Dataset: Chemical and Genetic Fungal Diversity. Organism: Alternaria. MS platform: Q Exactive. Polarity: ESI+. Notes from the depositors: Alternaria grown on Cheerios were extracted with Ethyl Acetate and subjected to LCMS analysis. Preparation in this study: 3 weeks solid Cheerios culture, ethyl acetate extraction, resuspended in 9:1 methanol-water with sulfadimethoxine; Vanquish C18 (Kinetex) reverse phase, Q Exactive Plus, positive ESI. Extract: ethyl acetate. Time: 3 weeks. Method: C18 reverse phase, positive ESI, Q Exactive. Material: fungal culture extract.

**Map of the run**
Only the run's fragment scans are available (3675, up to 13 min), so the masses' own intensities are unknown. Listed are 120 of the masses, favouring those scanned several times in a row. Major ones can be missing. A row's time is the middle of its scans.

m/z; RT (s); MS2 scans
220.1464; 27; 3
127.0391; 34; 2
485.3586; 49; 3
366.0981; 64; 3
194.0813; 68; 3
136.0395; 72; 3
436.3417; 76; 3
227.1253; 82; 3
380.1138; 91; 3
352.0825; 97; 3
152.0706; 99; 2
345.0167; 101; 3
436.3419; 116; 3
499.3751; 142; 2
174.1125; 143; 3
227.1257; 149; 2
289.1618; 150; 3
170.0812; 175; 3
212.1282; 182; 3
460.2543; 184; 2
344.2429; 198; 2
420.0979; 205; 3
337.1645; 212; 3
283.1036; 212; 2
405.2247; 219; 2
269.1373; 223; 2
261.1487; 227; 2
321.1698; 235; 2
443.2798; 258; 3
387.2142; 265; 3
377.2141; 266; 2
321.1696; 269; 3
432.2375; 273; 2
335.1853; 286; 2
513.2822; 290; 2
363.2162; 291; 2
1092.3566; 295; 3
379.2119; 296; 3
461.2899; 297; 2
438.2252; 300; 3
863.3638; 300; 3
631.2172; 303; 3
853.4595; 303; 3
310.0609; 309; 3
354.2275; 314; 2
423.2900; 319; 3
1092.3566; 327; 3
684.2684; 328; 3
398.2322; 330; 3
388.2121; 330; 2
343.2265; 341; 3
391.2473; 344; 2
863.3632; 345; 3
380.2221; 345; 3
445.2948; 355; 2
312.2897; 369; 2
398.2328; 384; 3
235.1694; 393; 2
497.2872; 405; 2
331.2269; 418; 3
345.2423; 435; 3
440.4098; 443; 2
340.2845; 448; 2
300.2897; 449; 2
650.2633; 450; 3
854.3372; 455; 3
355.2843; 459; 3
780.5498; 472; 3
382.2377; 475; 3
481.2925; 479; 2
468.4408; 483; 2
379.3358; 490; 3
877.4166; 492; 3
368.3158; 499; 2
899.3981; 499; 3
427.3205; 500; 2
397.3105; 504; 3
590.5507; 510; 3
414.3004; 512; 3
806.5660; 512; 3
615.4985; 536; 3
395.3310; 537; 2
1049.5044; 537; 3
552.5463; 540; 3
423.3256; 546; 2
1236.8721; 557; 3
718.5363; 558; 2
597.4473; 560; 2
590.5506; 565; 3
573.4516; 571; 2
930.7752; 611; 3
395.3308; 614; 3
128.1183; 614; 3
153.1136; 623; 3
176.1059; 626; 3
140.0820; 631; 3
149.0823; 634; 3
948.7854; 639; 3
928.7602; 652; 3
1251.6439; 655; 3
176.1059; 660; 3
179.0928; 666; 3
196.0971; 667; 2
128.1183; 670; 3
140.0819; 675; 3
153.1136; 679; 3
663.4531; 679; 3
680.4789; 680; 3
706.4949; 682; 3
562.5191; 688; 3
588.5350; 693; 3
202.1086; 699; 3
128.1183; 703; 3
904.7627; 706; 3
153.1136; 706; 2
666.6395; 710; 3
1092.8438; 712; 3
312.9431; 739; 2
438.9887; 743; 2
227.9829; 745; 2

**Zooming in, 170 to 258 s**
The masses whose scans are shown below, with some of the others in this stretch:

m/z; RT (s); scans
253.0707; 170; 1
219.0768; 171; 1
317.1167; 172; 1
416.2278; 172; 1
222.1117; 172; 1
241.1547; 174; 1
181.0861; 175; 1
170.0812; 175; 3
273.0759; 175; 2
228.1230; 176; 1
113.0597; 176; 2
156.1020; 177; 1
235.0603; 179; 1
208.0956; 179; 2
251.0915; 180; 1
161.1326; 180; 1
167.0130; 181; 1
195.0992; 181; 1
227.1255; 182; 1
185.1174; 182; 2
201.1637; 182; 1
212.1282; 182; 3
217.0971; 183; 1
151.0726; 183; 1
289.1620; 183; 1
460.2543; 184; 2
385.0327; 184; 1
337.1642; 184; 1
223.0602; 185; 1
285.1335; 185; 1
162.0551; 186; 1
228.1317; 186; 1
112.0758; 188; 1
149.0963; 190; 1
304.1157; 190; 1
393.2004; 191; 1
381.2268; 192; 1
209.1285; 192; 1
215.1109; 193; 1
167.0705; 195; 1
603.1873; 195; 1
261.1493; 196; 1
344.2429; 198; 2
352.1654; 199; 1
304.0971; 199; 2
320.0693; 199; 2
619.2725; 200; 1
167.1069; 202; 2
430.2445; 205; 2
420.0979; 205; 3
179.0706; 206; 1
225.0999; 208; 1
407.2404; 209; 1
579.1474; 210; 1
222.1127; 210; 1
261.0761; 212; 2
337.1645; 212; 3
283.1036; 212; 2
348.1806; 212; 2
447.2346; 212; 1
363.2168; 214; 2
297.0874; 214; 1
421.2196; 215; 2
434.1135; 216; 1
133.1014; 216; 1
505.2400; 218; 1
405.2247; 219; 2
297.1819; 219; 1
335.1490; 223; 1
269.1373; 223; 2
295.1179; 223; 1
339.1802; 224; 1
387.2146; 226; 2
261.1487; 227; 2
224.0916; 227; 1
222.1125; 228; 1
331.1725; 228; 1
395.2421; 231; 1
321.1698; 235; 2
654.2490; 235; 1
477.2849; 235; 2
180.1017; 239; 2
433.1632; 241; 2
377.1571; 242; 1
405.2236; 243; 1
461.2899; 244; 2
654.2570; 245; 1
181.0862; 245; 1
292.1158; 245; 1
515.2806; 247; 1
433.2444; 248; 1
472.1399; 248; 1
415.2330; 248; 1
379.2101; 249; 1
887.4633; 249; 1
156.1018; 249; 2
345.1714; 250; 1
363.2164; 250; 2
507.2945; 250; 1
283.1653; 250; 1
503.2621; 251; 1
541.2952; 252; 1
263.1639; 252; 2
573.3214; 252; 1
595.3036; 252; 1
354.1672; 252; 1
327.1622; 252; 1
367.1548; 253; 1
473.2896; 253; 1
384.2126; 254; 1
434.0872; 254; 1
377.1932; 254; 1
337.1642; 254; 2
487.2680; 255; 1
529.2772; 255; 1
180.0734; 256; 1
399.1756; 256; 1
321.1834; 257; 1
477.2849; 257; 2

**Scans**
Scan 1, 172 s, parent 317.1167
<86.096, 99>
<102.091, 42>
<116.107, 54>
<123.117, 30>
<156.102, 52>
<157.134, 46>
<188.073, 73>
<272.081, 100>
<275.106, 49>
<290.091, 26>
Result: Likely formula C13H20N2O5S ([M+H]+, ion C13H21N2O5S+). Class: Carboxylic acids and derivatives.
Assigned peaks: 275.106 C11H19N2O4S+ (C2H2O lost); 188.073 C8H14NO2S+; 157.134 C8H17N2O+; 156.102 C8H14NO2+; 123.117 C9H15+; 116.107 C6H14NO+; 102.091 C5H12NO+; 86.096 C5H12N+

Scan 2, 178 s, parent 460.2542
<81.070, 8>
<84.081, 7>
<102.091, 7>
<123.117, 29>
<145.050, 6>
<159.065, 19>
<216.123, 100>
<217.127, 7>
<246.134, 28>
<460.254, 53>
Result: Ion formula probably C22H38NO9+.
Assigned peaks: 460.254 C22H38NO9+ precursor; 246.134 C11H20NO5+; 216.123 C10H18NO4+; 159.065 C7H11O4+; 145.050 C6H9O4+; 123.117 C9H15+; 102.091 C5H12NO+; 84.081 C5H10N+; 81.070 C6H9+

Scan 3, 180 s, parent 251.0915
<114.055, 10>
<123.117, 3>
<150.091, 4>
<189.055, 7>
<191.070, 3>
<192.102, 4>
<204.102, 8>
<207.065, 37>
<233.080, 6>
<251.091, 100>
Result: Ion formula probably C13H15O5+.
Assigned peaks: 251.091 C13H15O5+ precursor; 233.080 C13H13O4+ (H2O lost); 207.065 C11H11O4+ (C2H4O lost); 191.070 C11H11O3+ (C2H4O2 lost); 189.055 C11H9O3+ (C2H6O2 lost)

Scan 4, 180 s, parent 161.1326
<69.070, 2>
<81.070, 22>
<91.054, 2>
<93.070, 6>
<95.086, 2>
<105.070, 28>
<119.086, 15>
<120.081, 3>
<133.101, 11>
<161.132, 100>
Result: The ion at 81.070 would be the monomer if this is a proton-bound dimer. Ranked ion formulas (unconfirmed): C12H17+ 0.74. Under C12H17+: fragments: 133.101 C10H13+, 119.086 C9H11+, 105.070 C8H9+, 95.086 C7H11+, 93.070 C7H9+, 91.054 C7H7+, 81.070 C6H9+, 69.070 C5H9+. Mass differences fit C2H4 to 133.101, C3H6 to 119.086, C4H8 to 105.070, C5H8 to 93.070.

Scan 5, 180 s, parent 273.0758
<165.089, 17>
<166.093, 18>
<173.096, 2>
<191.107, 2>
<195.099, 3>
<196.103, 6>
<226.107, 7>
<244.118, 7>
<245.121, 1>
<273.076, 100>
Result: Ion formula probably C15H13O5+. This scan alone may not settle the call.

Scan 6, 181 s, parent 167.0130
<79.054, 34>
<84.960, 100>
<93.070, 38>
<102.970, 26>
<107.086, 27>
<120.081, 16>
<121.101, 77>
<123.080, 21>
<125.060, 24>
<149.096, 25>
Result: Reads as inorganic or metal-containing ion. This scan alone may not settle the call.

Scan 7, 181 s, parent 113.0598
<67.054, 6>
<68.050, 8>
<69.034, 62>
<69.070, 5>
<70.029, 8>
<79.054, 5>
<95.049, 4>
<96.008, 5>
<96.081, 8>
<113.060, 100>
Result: [M+H-H2O]+ of C6H10O3; best candidate, uncertain: (Hydroxyethyl)methacrylate, C=C(C)C(=O)OCCO.
Candidates for C6H10O3 [M+H-H2O]+, with the chance of each: (Hydroxyethyl)methacrylate, C=C(C)C(=O)OCCO (0.65); other (0.35)
Assigned peaks: 113.060 C6H9O2+ precursor; 95.049 C6H7O+ (H2O lost); 69.070 C5H9+ (CO2 lost); 69.034 C4H5O+ (C2H4O lost); 67.054 C5H7+ (CH2O2 lost)

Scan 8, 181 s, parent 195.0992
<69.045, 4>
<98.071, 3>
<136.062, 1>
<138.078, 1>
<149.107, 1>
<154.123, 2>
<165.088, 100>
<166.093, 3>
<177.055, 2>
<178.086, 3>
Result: Ion formula probably C7H11N6O+. Possibly formed in the source.
Assigned peaks: 165.088 C6H9N6+ (CH2O lost); 69.045 C3H5N2+

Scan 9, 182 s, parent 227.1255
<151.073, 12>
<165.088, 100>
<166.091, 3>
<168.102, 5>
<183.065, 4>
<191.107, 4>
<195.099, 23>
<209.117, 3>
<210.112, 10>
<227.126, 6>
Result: Ranked ion formulas (unconfirmed): C10H20NaO4+ 0.12. Mass differences fit CH4O to 195.099.

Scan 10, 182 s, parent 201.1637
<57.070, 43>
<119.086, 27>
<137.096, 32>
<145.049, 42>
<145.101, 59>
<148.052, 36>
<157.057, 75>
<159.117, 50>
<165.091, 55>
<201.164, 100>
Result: Mass differences fit C3H6 to 159.117, C4H8 to 145.101. Small ions: 159.117 C12H15+, 145.101 C11H13+, 119.086 C9H11+, 57.070 C4H9+.

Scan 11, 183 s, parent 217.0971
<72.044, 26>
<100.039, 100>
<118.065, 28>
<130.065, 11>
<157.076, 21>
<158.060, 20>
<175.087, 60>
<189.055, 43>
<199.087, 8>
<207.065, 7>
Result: [M+H]+ of C12H12N2O2; best candidate, uncertain: N-Acetyl-beta-oxotryptamine, CC(=O)NCC(=O)c1c[nH]c2ccccc12. Class: Indoles and derivatives.
Candidates for C12H12N2O2 [M+H]+, with the chance of each: N-Acetyl-beta-oxotryptamine, CC(=O)NCC(=O)c1c[nH]c2ccccc12 (0.69); N-[(1S)-1-(1H-indol-3-yl)-2-oxoethyl]acetamide, CC(=O)NC(C=O)c1c[nH]c2ccccc12 (0.04); other (0.27)
Assigned peaks: 199.087 C12H11N2O+ (H2O lost); 175.087 C10H11N2O+ (C2H2O lost); 158.060 C10H8NO+ (C2H5NO lost); 157.076 C10H9N2+ (C2H4O2 lost); 130.065 C9H8N+ (C3H5NO2 lost); 118.065 C8H8N+ (C4H5NO2 lost); 100.039 C4H6NO2+; 72.044 C3H6NO+

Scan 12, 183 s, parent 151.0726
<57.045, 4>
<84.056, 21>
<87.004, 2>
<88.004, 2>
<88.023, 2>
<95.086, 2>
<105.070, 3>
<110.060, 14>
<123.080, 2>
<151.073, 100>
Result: Small ions: 110.060 C6H8NO+, 95.086 C7H11+, 84.056 C3H6N3+, 57.045 C2H5N2+.

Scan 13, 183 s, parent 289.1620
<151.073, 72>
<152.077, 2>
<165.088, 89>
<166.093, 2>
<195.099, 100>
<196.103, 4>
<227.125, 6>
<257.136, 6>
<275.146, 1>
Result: [M+H]+ of C10H20N6O4; best candidate, uncertain: COCN(CO)c1nc(N)nc(N(COC)COC)n1. Class: Organooxygen compounds.
Candidates for C10H20N6O4 [M+H]+, with the chance of each: COCN(CO)c1nc(N)nc(N(COC)COC)n1 (0.50); COCNc1nc(NCOC)nc(N(CO)COC)n1 (0.13); other (0.37)
Assigned peaks: 257.136 C9H17N6O3+ (CH4O lost); 227.125 C8H15N6O2+ (C2H6O2 lost); 195.099 C7H11N6O+

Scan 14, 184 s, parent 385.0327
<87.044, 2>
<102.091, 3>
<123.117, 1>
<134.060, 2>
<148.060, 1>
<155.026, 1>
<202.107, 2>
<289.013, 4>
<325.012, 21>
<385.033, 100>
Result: Ion formula probably C14H16Cl2N2NaO5+. Another ion of the same compound would help confirm this.
Assigned peaks: 385.033 C14H16Cl2N2NaO5+ precursor; 325.012 C12H12Cl2N2NaO3+ (C2H4O2 lost); 202.107 C9H16NO4+; 155.026 C8H8ClO+; 148.060 C5H10NO4+; 134.060 C8H8NO+; 123.117 C9H15+; 102.091 C5H12NO+; 87.044 C4H7O2+

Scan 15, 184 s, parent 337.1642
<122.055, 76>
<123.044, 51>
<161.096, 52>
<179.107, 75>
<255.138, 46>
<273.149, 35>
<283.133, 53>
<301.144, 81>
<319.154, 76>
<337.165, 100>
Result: Mass differences fit H2O to 319.154, 2 H2O to 301.144, 3 H2O to 283.133, CH2O2 + H2O to 273.149. Small ions: 123.044 C7H7O2+.

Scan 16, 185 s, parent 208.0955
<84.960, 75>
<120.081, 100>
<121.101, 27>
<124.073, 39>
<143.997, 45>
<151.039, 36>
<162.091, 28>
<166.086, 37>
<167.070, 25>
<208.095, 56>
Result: Mass differences fit CH2O2 to 162.091. Small ions: 120.081 C8H10N+.

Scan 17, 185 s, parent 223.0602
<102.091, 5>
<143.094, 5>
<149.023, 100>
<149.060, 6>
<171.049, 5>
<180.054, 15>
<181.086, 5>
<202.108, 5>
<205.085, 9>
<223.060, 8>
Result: Likely formula C11H10O5 ([M+H]+, ion C11H11O5+).
Assigned peaks: 223.060 C11H11O5+ precursor; 149.060 C9H9O2+ (C2H2O3 lost); 149.023 C8H5O3+ (C3H6O2 lost)

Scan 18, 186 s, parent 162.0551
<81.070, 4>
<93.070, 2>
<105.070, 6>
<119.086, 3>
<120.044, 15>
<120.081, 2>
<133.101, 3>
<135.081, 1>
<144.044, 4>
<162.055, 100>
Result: Ion formula probably C9H8NO2+.

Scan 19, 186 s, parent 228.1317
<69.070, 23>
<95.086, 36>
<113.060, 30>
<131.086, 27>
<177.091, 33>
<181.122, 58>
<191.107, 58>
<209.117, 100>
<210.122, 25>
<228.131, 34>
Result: Likely formula C12H18O4 ([M+H]+, ion C12H19O4+). The selected precursor is its M+1 isotope peak.

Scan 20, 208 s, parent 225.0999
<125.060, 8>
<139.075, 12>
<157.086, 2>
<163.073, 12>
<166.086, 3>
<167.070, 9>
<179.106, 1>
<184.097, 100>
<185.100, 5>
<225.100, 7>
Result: Composition C12H14N2NaO+; not identified further. Class: Indoles and derivatives. Another ion of the same compound would help confirm this.
Assigned peaks: 225.100 C12H14N2NaO+ precursor; 184.097 C10H13N2Na+•

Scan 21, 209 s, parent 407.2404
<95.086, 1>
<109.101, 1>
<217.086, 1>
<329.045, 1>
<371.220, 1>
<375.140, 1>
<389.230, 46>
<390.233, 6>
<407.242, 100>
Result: Likely formula C21H36O6 ([M+Na]+, ion C21H36NaO6+).
Assigned peaks: 407.242 C21H36NaO6+ precursor; 389.230 C21H34NaO5+ (H2O lost)

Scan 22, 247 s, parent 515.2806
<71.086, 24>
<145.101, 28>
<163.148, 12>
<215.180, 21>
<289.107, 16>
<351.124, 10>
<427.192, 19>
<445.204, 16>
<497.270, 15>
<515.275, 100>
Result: Ranked ion formulas (unconfirmed): C34H35N4O+ 0.19. Mass differences fit H2O to 497.270. Small ions: 163.148 C12H19+, 145.101 C11H13+, 71.086 C5H11+.

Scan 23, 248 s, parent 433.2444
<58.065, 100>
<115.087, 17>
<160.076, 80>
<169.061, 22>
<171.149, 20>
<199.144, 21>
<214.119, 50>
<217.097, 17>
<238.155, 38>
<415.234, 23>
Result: [M+H]+ of C22H32N4O5; a weak lead is CC(C)CC1NC(=O)C(C)N(C)C(=O)CNC(=O)C(C(O)c2ccccc2)N(C)C1=O or something close to it. Class: Carboxylic acids and derivatives.
Assigned peaks: 415.234 C22H31N4O4+ (H2O lost); 238.155 C12H20N3O2+; 217.097 C12H13N2O2+; 214.119 C9H16N3O3+; 199.144 C10H19N2O2+; 171.149 C9H19N2O+; 169.061 C7H9N2O3+; 160.076 C10H10NO+; 115.087 C5H11N2O+; 58.065 C3H8N+

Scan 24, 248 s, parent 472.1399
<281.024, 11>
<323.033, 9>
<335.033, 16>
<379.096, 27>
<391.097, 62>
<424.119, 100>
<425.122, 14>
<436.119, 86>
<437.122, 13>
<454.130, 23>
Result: Mass differences fit H2O to 454.130, 2 H2O to 436.119.

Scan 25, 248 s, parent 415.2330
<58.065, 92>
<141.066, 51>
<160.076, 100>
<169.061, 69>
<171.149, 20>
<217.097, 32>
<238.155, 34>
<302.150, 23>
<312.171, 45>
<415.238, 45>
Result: [M+H]+ of C22H30N4O4; a weak lead is Tentoxin, CC(C)CC1NC(=O)C(C)N(C)C(=O)CNC(=O)C(=Cc2ccccc2)N(C)C1=O or something close to it.
Assigned peaks: 415.238 C22H31N4O4+ precursor; 312.171 C18H22N3O2+; 302.150 C16H20N3O3+; 238.155 C12H20N3O2+; 217.097 C12H13N2O2+; 171.149 C9H19N2O+; 169.061 C7H9N2O3+; 160.076 C10H10NO+; 141.066 C6H9N2O2+; 58.065 C3H8N+

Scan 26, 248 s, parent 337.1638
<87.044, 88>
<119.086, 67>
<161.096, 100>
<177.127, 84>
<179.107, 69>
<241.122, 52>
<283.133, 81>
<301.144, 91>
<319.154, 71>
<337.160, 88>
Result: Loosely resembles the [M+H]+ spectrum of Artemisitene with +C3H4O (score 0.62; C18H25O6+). Ranked ion formulas (unconfirmed): C18H25O6+ 0.88. If right, neutral C18H24O6, [M+H]+. Under C18H25O6+: assigned ions: 319.154 C18H23O5+, 301.144 C18H21O4+, 283.133 C18H19O3+, 241.122 C16H17O2+, 179.107 C11H15O2+, 177.127 C12H17O+, 161.096 C11H13O+, 119.086 C9H11+, 87.044 C4H7O2+. Mass differences fit H2O to 319.154, 2 H2O to 301.144, 3 H2O to 283.133.

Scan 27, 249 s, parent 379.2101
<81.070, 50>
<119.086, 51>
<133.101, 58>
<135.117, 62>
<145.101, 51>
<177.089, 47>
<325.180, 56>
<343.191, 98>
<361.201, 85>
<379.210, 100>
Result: Ion formula probably C21H31O6+. This scan alone may not settle the call.
Assigned peaks: 379.210 C21H31O6+ precursor; 361.201 C21H29O5+ (H2O lost); 343.191 C21H27O4+ (2 H2O lost); 325.180 C21H25O3+ (3 H2O lost); 145.101 C11H13+; 135.117 C10H15+; 133.101 C10H13+; 119.086 C9H11+; 81.070 C6H9+

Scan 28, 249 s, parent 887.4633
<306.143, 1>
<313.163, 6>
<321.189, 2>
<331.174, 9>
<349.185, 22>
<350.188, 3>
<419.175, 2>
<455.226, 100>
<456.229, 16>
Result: Elutes with scan 23, and the two masses fit one molecule, C22H32N4O5, as [M+H]+ there and [2M+Na]+ here. [2M+Na]+ of C22H32N4O5; a weak lead is CC(C)CC1NC(=O)C(C)N(C)C(=O)CNC(=O)C(C(O)c2ccccc2)N(C)C1=O or something close to it. Another ion of the same compound would help confirm this.
Assigned peaks: 313.163 C15H22N4NaO2+

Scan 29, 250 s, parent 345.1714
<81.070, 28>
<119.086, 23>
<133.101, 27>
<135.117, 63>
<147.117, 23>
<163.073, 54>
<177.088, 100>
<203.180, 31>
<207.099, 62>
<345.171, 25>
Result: Small ions: 147.117 C11H15+, 135.117 C10H15+, 133.101 C10H13+, 119.086 C9H11+, 81.070 C6H9+.

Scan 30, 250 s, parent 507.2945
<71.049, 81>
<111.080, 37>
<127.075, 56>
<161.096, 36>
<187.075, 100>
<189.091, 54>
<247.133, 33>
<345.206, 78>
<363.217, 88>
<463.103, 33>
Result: Ion formula probably C28H43O8+.
Assigned peaks: 363.217 C21H31O5+; 345.206 C21H29O4+; 247.133 C15H19O3+; 189.091 C12H13O2+; 187.075 C12H11O2+; 161.096 C11H13O+; 127.075 C7H11O2+; 111.080 C7H11O+; 71.049 C4H7O+

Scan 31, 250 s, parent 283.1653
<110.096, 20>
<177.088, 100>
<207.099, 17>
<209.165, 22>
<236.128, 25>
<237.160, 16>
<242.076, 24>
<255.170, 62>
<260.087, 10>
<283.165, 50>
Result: Composition C14H23N2O4+; not identified further. This scan alone may not settle the call.

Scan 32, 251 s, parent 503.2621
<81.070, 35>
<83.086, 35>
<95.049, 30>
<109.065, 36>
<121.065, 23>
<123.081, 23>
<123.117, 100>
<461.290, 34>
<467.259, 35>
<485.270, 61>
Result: Composition C28H39O8+; not identified further.
Assigned peaks: 123.117 C9H15+; 123.081 C8H11O+; 121.065 C8H9O+; 109.065 C7H9O+; 95.049 C6H7O+; 83.086 C6H11+; 81.070 C6H9+

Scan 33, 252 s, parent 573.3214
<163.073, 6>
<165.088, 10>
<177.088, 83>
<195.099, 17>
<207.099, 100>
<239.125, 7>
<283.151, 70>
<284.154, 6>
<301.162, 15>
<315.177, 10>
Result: Ion formula probably C36H45O6+. Another ion of the same compound would help confirm this. Some main peaks are unassigned, so the spectrum may be mixed.

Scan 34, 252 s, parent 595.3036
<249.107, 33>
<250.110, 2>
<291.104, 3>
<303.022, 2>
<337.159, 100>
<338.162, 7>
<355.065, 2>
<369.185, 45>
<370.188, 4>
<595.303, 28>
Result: Ion formula probably C36H44NaO6+. Another ion of the same compound would help confirm this.
Assigned peaks: 595.303 C36H44NaO6+ precursor; 369.185 C26H25O2+; 337.159 C25H21O+

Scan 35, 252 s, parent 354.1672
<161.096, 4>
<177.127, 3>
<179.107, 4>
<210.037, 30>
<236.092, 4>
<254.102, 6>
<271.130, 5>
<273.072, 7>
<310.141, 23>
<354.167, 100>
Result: Likely formula C19H25NO4 ([M+Na]+, ion C19H25NNaO4+).
Assigned peaks: 354.167 C19H25NNaO4+ precursor; 310.141 C17H21NNaO3+ (C2H4O lost); 271.130 C15H20NaO3+ (C4H5NO lost); 236.092 C12H14NO4+; 179.107 C11H15O2+; 177.127 C12H17O+; 161.096 C11H13O+

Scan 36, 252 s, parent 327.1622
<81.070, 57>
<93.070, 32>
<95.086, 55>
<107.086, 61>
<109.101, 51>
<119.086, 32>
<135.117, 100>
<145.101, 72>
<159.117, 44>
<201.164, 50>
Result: Ranked ion formulas (unconfirmed): C17H27O4S+ 0.68; C20H24ClN2+ 0.31. If right, neutral C17H26O4S, [M+H]+. Under C17H27O4S+: fragments: 201.164 C15H21+, 159.117 C12H15+, 145.101 C11H13+, 135.117 C10H15+, 119.086 C9H11+, 109.101 C8H13+, 107.086 C8H11+, 95.086 C7H11+, 93.070 C7H9+, 81.070 C6H9+.

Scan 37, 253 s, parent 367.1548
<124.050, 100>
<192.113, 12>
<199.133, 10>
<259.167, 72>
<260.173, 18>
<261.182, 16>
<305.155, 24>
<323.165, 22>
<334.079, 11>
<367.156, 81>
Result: Mass differences fit CO2 to 323.165.

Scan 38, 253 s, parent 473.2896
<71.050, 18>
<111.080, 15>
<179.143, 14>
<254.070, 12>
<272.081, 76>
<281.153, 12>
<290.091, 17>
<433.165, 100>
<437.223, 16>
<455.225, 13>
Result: Composition C28H41O6+; not identified further. This scan alone may not settle the call. Some main peaks are unassigned, so the spectrum may be mixed.

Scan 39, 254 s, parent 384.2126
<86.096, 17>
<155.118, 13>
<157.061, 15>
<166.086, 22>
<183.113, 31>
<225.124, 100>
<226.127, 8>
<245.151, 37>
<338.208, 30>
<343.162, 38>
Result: Mass differences fit CH2O2 to 338.208. Small ions: 157.061 C6H9N2O3+, 155.118 C8H15N2O+, 86.096 C5H12N+.

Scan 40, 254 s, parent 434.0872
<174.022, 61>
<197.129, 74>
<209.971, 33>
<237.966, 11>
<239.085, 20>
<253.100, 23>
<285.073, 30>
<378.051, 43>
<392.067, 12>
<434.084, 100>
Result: Not annotated.

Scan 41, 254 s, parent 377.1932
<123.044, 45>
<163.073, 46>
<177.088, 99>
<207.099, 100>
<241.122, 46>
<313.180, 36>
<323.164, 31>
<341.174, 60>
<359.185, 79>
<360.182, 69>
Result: Ion formula probably C19H30NaO6+. Another ion of the same compound would help confirm this.
Assigned peaks: 241.122 C16H17O2+; 207.099 C10H16NaO3+; 177.088 C9H14NaO2+; 163.073 C8H12NaO2+; 123.044 C7H7O2+

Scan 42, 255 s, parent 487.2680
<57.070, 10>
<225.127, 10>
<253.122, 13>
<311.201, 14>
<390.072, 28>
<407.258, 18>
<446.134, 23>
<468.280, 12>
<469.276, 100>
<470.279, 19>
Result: Ion formula probably C28H39O7+. This scan alone may not settle the call. Some main peaks are unassigned, so the spectrum may be mixed.

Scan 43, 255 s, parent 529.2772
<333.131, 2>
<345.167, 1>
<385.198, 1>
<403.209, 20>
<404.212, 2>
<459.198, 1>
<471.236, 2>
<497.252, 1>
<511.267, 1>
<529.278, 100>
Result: Likely formula C28H42O8 ([M+Na]+, ion C28H42NaO8+).
Assigned peaks: 529.278 C28H42NaO8+ precursor; 511.267 C28H40NaO7+ (H2O lost); 497.252 C27H38NaO7+ (CH4O lost); 471.236 C25H36NaO7+ (C3H6O lost); 459.198 C23H32NaO8+ (C5H10 lost); 403.209 C21H32NaO6+; 385.198 C21H30NaO5+; 345.167 C18H26NaO5+; 333.131 C16H22NaO6+

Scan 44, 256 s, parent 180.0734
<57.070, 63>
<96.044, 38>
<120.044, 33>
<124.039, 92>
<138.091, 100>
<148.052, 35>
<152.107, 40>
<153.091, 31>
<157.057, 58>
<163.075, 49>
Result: Small ions: 96.044 C5H6NO+, 57.070 C4H9+.

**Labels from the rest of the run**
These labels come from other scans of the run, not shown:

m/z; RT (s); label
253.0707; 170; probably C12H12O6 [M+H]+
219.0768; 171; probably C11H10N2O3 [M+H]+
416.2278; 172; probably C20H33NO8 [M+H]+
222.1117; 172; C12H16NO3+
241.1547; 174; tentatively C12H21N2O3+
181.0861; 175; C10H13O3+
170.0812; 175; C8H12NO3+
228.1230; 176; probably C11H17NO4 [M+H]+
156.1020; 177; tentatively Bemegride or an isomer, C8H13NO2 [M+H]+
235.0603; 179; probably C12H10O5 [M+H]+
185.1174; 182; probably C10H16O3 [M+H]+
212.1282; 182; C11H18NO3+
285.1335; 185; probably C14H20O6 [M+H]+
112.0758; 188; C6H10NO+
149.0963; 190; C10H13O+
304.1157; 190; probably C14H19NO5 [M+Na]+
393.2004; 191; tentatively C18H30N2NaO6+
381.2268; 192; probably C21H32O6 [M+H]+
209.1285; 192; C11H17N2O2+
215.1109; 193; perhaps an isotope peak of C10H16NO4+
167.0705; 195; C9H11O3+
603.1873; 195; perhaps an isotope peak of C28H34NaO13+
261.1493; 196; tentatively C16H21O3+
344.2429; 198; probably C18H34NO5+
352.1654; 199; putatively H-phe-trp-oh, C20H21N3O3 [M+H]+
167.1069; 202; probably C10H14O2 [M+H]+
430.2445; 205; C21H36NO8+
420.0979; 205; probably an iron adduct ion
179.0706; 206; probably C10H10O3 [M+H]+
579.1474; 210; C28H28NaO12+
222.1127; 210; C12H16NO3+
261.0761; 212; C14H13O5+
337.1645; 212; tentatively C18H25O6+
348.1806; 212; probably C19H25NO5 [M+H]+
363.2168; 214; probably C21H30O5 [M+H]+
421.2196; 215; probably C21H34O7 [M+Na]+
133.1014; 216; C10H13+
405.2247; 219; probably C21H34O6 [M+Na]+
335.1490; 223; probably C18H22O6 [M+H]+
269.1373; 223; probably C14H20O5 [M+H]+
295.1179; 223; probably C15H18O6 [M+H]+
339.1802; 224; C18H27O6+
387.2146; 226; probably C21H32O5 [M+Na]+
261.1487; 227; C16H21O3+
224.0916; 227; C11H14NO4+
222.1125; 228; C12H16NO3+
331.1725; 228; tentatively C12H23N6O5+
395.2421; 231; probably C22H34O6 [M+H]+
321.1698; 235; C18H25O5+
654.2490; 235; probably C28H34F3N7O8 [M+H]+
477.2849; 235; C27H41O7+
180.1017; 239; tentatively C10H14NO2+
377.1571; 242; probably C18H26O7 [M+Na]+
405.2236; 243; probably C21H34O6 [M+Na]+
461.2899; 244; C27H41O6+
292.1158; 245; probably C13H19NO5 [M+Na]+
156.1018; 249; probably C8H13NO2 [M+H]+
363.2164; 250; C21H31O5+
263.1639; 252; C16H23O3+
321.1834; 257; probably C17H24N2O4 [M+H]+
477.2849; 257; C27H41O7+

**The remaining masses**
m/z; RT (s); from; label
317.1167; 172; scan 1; probably C13H20N2O5S [M+H]+
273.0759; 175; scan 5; tentatively C15H13O5+
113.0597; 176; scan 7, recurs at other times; tentatively (Hydroxyethyl)methacrylate, C6H10O3 [M+H-H2O]+, usually a lab contaminant (perhaps background, or a peak's tail)
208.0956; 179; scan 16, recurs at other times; no label (perhaps background, or a peak's tail)
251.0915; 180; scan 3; tentatively C13H15O5+
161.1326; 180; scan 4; no label
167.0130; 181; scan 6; probably an inorganic or metal-containing ion
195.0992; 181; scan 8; tentatively C7H11N6O+
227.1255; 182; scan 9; no label
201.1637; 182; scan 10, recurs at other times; no label (perhaps background, or a peak's tail)
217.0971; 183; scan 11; tentatively N-Acetyl-beta-oxotryptamine, C12H12N2O2 [M+H]+
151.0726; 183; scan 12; no label
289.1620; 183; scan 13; tentatively COCN(CO)c1nc(N)nc(N(COC)COC)n1, C10H20N6O4 [M+H]+, usually a lab contaminant
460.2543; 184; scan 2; tentatively C22H38NO9+
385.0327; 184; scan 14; tentatively C14H16Cl2N2NaO5+
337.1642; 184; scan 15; no label
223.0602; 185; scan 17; probably C11H10O5 [M+H]+
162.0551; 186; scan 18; tentatively C9H8NO2+
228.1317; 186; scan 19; perhaps an isotope peak of C12H19O4+
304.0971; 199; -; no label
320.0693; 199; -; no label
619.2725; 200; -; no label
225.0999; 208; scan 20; probably C12H14N2NaO+
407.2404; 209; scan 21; probably C21H36O6 [M+Na]+
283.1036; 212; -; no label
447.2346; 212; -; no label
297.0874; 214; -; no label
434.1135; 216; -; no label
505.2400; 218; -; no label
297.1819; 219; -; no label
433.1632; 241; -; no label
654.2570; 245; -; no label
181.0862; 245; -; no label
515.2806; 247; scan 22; no label
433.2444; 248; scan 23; tentatively CC(C)CC1NC(=O)C(C)N(C)C(=O)CNC(=O)C(C(O)c2ccccc2)N(C)C1=O or an isomer, C22H32N4O5 [M+H]+
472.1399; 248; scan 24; no label
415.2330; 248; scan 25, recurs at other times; tentatively Tentoxin or an isomer, C22H30N4O4 [M+H]+ (perhaps background, or a peak's tail)
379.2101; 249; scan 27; tentatively C21H31O6+
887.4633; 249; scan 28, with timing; probably [2M+Na]+ of the molecule that gives 433.2444 (C22H32N4O5)
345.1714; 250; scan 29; no label
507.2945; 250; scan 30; tentatively C28H43O8+
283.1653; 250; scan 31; probably C14H23N2O4+
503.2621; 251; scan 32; C28H39O8+
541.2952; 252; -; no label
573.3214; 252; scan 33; tentatively C36H45O6+ (the spectrum may be mixed)
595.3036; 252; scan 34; tentatively C36H44NaO6+
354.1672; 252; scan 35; probably C19H25NO4 [M+Na]+
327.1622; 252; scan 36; no label
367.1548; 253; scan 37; no label
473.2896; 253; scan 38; probably C28H41O6+ (the spectrum may be mixed)
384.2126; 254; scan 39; no label
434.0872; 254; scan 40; no label
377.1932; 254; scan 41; tentatively C19H30NaO6+
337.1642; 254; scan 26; no label
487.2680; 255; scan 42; tentatively C28H39O7+ (the spectrum may be mixed)
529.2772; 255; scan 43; probably C28H42O8 [M+Na]+
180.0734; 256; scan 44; no label
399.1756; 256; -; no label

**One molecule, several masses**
- At 248 s, 2 masses probably come from one molecule, tentatively CC(C)CC1NC(=O)C(C)N(C)C(=O)CNC(=O)C(C(O)c2ccccc2)N(C)C1=O or an isomer (C22H32N4O5): 433.2444 [M+H]+ and 887.4633 [2M+Na]+.